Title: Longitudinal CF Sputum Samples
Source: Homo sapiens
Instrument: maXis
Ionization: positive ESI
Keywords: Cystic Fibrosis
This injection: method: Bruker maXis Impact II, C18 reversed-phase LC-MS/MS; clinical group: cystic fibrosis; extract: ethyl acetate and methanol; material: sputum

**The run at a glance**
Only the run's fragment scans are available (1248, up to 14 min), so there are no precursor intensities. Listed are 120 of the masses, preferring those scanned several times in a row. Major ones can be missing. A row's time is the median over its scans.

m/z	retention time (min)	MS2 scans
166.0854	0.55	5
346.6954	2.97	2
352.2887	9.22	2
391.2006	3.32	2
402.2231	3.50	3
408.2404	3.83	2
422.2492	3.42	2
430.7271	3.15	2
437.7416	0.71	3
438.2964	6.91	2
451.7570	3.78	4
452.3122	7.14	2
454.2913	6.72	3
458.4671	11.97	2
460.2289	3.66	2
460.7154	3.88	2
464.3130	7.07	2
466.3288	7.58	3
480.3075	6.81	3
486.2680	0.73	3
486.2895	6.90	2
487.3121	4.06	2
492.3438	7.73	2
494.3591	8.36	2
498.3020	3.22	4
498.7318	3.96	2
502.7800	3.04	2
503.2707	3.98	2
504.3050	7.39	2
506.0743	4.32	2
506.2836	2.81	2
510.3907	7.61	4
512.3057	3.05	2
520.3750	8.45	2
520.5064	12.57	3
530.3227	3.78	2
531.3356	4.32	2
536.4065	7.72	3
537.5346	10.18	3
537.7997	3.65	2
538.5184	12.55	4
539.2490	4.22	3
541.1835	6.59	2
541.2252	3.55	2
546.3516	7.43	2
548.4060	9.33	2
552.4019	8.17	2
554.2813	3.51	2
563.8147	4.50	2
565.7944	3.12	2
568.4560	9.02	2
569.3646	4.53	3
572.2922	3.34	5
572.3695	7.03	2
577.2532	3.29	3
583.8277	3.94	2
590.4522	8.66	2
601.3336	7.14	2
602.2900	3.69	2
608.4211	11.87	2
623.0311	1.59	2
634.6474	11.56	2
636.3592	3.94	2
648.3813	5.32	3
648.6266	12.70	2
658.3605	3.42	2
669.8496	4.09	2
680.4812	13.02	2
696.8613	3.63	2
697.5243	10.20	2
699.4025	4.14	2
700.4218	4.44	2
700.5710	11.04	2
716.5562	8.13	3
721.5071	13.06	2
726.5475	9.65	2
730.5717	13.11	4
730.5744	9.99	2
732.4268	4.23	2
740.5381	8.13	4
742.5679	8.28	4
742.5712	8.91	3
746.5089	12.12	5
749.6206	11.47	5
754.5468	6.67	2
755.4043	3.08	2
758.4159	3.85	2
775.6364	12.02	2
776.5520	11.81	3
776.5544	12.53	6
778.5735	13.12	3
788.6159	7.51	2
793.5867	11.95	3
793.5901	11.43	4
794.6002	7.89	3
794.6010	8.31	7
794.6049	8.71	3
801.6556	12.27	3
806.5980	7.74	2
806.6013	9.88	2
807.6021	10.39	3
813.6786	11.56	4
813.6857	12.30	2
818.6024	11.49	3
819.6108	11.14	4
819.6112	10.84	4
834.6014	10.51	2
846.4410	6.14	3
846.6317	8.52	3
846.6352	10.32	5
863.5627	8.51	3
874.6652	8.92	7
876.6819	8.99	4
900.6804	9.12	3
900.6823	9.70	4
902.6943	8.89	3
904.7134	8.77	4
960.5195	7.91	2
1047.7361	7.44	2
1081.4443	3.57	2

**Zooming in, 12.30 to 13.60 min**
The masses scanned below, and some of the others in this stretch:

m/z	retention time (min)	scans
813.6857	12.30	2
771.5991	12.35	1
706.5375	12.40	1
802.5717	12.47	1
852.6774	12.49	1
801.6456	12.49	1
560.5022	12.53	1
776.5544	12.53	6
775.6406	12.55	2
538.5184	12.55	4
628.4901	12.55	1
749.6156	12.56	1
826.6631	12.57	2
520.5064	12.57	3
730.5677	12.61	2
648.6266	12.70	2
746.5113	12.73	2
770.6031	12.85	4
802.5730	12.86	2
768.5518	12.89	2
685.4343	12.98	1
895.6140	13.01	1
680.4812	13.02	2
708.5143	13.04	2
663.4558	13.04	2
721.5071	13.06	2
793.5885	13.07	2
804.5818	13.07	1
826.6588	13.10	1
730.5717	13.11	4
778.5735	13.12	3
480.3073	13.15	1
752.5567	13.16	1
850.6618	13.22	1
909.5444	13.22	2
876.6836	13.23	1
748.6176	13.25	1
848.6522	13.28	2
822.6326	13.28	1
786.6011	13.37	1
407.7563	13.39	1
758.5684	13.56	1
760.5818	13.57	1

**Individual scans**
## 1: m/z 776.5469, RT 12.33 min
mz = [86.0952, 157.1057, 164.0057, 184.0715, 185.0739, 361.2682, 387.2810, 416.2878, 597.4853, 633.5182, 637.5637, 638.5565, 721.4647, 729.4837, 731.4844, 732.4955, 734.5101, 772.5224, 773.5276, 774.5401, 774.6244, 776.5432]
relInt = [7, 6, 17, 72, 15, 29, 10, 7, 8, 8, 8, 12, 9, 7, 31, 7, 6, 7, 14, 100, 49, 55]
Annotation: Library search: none. No formula scored well. Precursor loses C2H7N to 731.4844. Fragments with one fitting formula: 86.0952 C5H12N+.

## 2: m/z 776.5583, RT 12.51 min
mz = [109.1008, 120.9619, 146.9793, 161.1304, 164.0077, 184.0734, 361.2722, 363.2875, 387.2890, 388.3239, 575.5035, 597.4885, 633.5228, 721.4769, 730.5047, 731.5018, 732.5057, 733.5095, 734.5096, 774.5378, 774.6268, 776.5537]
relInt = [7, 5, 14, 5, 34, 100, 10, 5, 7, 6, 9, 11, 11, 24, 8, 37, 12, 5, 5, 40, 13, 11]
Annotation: Tentative composition C45H79NO7P+.
Annotated peaks: 776.5537 C45H79NO7P+ (precursor); 734.5096 C42H73NO7P+ loss of C3H6; 731.5018 C43H72O7P+ loss of C2H7N; 633.5228 C43H69O3+; 363.2875 C23H39O3+; 361.2722 C23H37O3+; 161.1304 C12H17+; 109.1008 C8H13+

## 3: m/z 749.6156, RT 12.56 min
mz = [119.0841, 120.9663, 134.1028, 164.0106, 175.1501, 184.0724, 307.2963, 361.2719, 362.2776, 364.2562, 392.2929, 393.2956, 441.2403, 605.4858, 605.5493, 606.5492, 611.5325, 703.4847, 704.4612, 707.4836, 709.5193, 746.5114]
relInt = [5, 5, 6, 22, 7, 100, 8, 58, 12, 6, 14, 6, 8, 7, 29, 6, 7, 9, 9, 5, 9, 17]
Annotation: Probably PC O-33:1, C41H82NO7P, as [M+NH4]+. Estimated probability 0.75.
Annotated peaks: 605.4858 C34H70O6P+; 392.2929 C27H38NO+; 364.2562 C18H39NO4P+; 307.2963 C21H39O+; 164.0106 C4H7NO4P+; 119.0841 C9H11+

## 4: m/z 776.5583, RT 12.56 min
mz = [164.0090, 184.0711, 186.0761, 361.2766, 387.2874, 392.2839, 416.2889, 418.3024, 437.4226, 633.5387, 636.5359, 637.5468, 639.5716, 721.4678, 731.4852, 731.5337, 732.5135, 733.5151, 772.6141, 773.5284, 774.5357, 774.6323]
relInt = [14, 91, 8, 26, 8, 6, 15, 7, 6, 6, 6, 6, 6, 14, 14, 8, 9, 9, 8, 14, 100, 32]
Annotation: Comes out with scan 3, and together they fit one molecule, C41H82NO7P, as [M+NH4]+ there and [M+2Na-H]+ here. From this scan alone: Tentative composition C45H79NO7P+.

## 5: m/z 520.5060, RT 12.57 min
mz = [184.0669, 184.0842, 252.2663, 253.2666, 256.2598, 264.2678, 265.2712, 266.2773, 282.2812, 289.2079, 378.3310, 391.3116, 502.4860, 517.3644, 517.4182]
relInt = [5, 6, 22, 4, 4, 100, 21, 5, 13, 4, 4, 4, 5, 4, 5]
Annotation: The fragments point to ceramide: Cer 18:1;O2/16:0, C34H67NO3, [M+H-H2O]+.
Annotated peaks: 264.2678 C18H34N+; 252.2663 C17H34N+

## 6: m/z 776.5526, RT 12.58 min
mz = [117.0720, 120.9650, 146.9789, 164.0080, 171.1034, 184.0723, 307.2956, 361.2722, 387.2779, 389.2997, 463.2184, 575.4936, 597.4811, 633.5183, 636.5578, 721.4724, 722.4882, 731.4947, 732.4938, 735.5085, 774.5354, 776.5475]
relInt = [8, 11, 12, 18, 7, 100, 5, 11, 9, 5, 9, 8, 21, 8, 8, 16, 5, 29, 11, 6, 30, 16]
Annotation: Appears at about the same time as scan 3, and together they fit one molecule, C41H82NO7P, as [M+NH4]+ there and [M+2Na-H]+ here. From this scan alone: Tentative composition C45H79NO7P+.
Annotated peaks: 776.5475 C45H79NO7P+ (precursor); 732.4938 C42H71NO7P+ loss of C3H8; 731.4947 C43H72O7P+ loss of C2H7N; 463.2184 C25H36O6P+; 389.2997 C25H41O3+; 361.2722 C23H37O3+; 307.2956 C21H39O+

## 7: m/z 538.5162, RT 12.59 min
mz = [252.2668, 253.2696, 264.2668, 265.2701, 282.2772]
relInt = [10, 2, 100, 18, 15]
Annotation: Elutes with scan 5, and the two masses fit one molecule, C34H67NO3, as [M+H-H2O]+ there and [M+H]+ here. Level 3: Cer 18:1;O2/16:0 | C34H67NO3 | [M+H]+. Double-bond positions are not determined.
Annotated peaks: 282.2772 C18H36NO+; 264.2668 C18H34N+; 252.2668 C17H34N+

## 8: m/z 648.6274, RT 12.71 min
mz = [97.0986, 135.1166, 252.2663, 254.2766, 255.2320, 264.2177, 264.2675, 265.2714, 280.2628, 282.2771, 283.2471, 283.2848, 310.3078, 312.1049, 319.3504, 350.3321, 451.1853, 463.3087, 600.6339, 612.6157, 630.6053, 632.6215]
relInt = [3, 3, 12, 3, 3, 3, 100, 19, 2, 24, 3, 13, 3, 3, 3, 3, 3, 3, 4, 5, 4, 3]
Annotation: [M+H]+ of Cer 18:1;O2/24:1, C42H81NO3 (rule-based lipid annotation).
Annotated peaks: 282.2771 C18H36NO+; 264.2675 C18H34N+; 252.2663 C17H34N+

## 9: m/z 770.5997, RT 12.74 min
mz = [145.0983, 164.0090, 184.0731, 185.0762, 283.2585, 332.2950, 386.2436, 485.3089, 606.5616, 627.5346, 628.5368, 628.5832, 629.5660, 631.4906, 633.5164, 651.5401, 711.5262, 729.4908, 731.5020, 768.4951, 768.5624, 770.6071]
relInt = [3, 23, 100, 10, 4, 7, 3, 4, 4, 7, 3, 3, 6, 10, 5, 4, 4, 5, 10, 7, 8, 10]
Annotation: A weak lead: PC O-36:3, C44H84NO7P, [M+H]+. Estimated probability 0.58.
Annotated peaks: 770.6071 C44H85NO7P+ (precursor); 627.5346 C41H71O4+; 332.2950 C22H38NO+; 164.0090 C4H7NO4P+

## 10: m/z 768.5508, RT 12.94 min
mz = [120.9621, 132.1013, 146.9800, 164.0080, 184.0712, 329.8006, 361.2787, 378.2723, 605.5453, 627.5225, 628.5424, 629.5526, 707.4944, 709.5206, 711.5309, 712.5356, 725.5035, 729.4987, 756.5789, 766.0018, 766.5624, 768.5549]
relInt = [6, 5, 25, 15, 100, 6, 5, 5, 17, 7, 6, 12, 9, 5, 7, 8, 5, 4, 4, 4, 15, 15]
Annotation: Ion C43H79NO8P+, likely [M+H]+ of C43H78NO8P; structure open. Estimated probability 0.82.
Annotated peaks: 768.5549 C43H79NO8P+ (precursor); 725.5035 C41H74O8P+ loss of C2H5N; 711.5309 C41H76O7P+ loss of C2H3NO; 707.4944 C41H72O7P+ loss of C2H7NO; 605.5453 C39H73O4+; 378.2723 C19H41NO4P+; 132.1013 C6H14NO2+

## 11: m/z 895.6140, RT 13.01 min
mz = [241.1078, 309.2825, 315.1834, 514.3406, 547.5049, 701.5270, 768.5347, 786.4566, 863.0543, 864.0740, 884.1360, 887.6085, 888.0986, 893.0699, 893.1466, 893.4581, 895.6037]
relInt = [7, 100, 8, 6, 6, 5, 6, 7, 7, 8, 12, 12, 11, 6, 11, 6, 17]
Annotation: Tentative composition C48H88NaO13+. This ion alone may not settle the call. Some main peaks are unassigned, so the spectrum may be mixed.

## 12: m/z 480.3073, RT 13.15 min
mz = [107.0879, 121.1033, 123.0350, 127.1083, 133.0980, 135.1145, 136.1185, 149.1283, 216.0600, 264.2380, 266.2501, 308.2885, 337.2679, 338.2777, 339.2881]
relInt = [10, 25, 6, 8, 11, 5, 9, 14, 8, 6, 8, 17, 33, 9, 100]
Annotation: lysophosphatidylethanolamine; LPE 18:1; C23H46NO7P; [M+H]+.
Annotated peaks: 339.2881 C21H39O3+; 338.2777 C17H41NO3P+

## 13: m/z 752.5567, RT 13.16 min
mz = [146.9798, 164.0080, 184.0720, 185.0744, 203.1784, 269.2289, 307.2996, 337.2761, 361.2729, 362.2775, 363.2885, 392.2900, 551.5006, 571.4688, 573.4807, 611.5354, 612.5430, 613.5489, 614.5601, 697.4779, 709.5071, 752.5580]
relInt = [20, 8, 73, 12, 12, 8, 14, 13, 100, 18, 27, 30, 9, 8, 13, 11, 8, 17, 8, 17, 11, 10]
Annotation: Ion formula C41H80NNaO7P+; adduct and structure open. Estimated probability 0.98. Likely class: Glycerophospholipids. This ion alone may not settle the call.
Annotated peaks: 709.5071 C39H75NaO7P+ loss of C2H5N; 614.5601 C37H77NO3P+; 613.5489 C39H74NaO3+; 611.5354 C39H72NaO3+; 363.2885 C23H39O3+; 361.2729 C23H37O3+; 337.2761 C24H35N+•; 307.2996 C21H39O+; 203.1784 C15H23+; 164.0080 C2H8NNaO4P+; 146.9798 C2H5NaO4P+

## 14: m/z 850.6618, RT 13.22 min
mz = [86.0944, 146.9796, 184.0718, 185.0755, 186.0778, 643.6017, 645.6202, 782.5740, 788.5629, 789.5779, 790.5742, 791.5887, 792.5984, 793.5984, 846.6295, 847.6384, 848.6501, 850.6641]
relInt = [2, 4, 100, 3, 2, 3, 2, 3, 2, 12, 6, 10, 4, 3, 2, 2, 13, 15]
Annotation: Ion C50H93NO7P+, likely [M+H]+ of C50H92NO7P; structure open. Estimated probability 0.96. Likely class: Glycerophospholipids.
Annotated peaks: 850.6641 C50H93NO7P+ (precursor); 791.5887 C47H84O7P+ loss of C3H9N

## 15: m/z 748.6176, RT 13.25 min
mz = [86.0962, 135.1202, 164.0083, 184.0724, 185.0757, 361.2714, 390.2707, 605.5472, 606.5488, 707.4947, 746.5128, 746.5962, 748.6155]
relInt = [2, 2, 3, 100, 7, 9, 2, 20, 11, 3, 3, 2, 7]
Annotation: Level 3: PC O-34:0 | C42H86NO7P | [M+H]+. Sum composition; the individual chains are not resolved.
Annotated peaks: 748.6155 C42H87NO7P+ (precursor); 605.5472 C39H73O4+; 361.2714 C23H37O3+

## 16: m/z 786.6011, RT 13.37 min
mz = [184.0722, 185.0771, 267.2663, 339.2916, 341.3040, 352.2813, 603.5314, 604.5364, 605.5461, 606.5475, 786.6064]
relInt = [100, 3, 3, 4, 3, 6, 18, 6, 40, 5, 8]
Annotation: PC 36:2, C44H84NO8P, [M+H]+; phosphatidylcholine by its class-specific fragments.
Annotated peaks: 605.5461 C39H73O4+; 603.5314 C39H71O4+; 352.2813 C21H38NO3+

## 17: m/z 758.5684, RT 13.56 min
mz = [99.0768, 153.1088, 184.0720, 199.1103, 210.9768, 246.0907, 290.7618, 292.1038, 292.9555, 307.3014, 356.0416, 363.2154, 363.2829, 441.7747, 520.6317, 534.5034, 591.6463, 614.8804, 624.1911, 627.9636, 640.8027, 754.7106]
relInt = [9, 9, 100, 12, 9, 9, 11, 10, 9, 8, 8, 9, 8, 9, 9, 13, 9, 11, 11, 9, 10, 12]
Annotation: PC 34:2, C42H80NO8P, [M+H]+; phosphatidylcholine by its class-specific fragments.
Annotated peaks: 363.2154 C21H31O5+; 246.0907 C17H12NO+; 199.1103 C14H15O+

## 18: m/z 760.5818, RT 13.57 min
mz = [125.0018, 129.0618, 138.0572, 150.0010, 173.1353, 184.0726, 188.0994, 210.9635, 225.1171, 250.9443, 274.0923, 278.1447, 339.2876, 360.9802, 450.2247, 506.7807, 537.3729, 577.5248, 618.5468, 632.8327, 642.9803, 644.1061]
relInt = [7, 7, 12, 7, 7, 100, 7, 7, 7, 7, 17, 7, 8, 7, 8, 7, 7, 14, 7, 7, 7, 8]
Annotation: Level 3: PC 34:1 | C42H82NO8P | [M+H]+.
Annotated peaks: 577.5248 C34H74O4P+; 450.2247 C20H37NO8P+; 339.2876 C21H39O3+; 210.9635 C4H4O8P+

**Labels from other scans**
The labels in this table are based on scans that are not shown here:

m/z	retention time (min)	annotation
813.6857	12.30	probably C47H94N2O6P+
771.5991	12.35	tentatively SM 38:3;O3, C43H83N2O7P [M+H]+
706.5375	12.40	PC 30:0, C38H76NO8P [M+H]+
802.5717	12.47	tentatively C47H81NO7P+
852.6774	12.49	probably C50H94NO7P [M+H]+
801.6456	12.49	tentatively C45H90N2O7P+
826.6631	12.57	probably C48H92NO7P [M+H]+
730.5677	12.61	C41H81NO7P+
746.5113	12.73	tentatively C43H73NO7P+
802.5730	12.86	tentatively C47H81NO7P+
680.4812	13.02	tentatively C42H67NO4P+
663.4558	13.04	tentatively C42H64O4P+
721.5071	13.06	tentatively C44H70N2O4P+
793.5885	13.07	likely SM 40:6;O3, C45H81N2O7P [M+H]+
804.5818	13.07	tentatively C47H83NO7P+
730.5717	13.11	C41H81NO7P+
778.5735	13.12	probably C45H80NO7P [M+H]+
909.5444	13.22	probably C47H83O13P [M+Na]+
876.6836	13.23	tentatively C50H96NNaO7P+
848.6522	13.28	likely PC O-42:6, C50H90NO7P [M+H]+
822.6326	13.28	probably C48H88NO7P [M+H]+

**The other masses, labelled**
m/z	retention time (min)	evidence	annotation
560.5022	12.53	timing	probably [M+Na]+ of the molecule that gives 538.5184 (Cer 18:1;O2/16:0)
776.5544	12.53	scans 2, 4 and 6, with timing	tentatively C45H79NO7P+, though it may just be [M+2Na-H]+ of the molecule that gives 749.6156 (likely PC O-33:1)
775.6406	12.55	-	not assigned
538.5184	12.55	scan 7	Cer 18:1;O2/16:0, C34H67NO3 [M+H]+
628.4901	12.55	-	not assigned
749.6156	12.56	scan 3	likely PC O-33:1, C41H82NO7P [M+NH4]+
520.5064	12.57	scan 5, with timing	probably [M+H-H2O]+ of the molecule that gives 538.5184 (Cer 18:1;O2/16:0)
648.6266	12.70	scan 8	Cer 18:1;O2/24:1, C42H81NO3 [M+H]+
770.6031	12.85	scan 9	tentatively PC O-36:3, C44H84NO7P [M+H]+
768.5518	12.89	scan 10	probably C43H78NO8P [M+H]+
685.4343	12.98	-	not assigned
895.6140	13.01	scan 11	tentatively C48H88NaO13+ (the spectrum may be mixed)
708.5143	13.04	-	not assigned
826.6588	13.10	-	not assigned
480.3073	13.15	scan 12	LPE 18:1, C23H46NO7P [M+H]+
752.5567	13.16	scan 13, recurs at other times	probably C41H80NNaO7P+ (perhaps background, or a peak's tail)
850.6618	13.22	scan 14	probably C50H92NO7P [M+H]+
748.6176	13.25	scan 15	PC O-34:0, C42H86NO7P [M+H]+
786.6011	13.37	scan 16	PC 36:2, C44H84NO8P [M+H]+
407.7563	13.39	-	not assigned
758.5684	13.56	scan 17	PC 34:2, C42H80NO8P [M+H]+
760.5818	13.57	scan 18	PC 34:1, C42H82NO8P [M+H]+

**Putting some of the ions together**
- At 12.55 min, 3 masses probably come from one molecule, Cer 18:1;O2/16:0 (C34H67NO3): 538.5184 [M+H]+, 560.5022 [M+Na]+ and 520.5064 [M+H-H2O]+.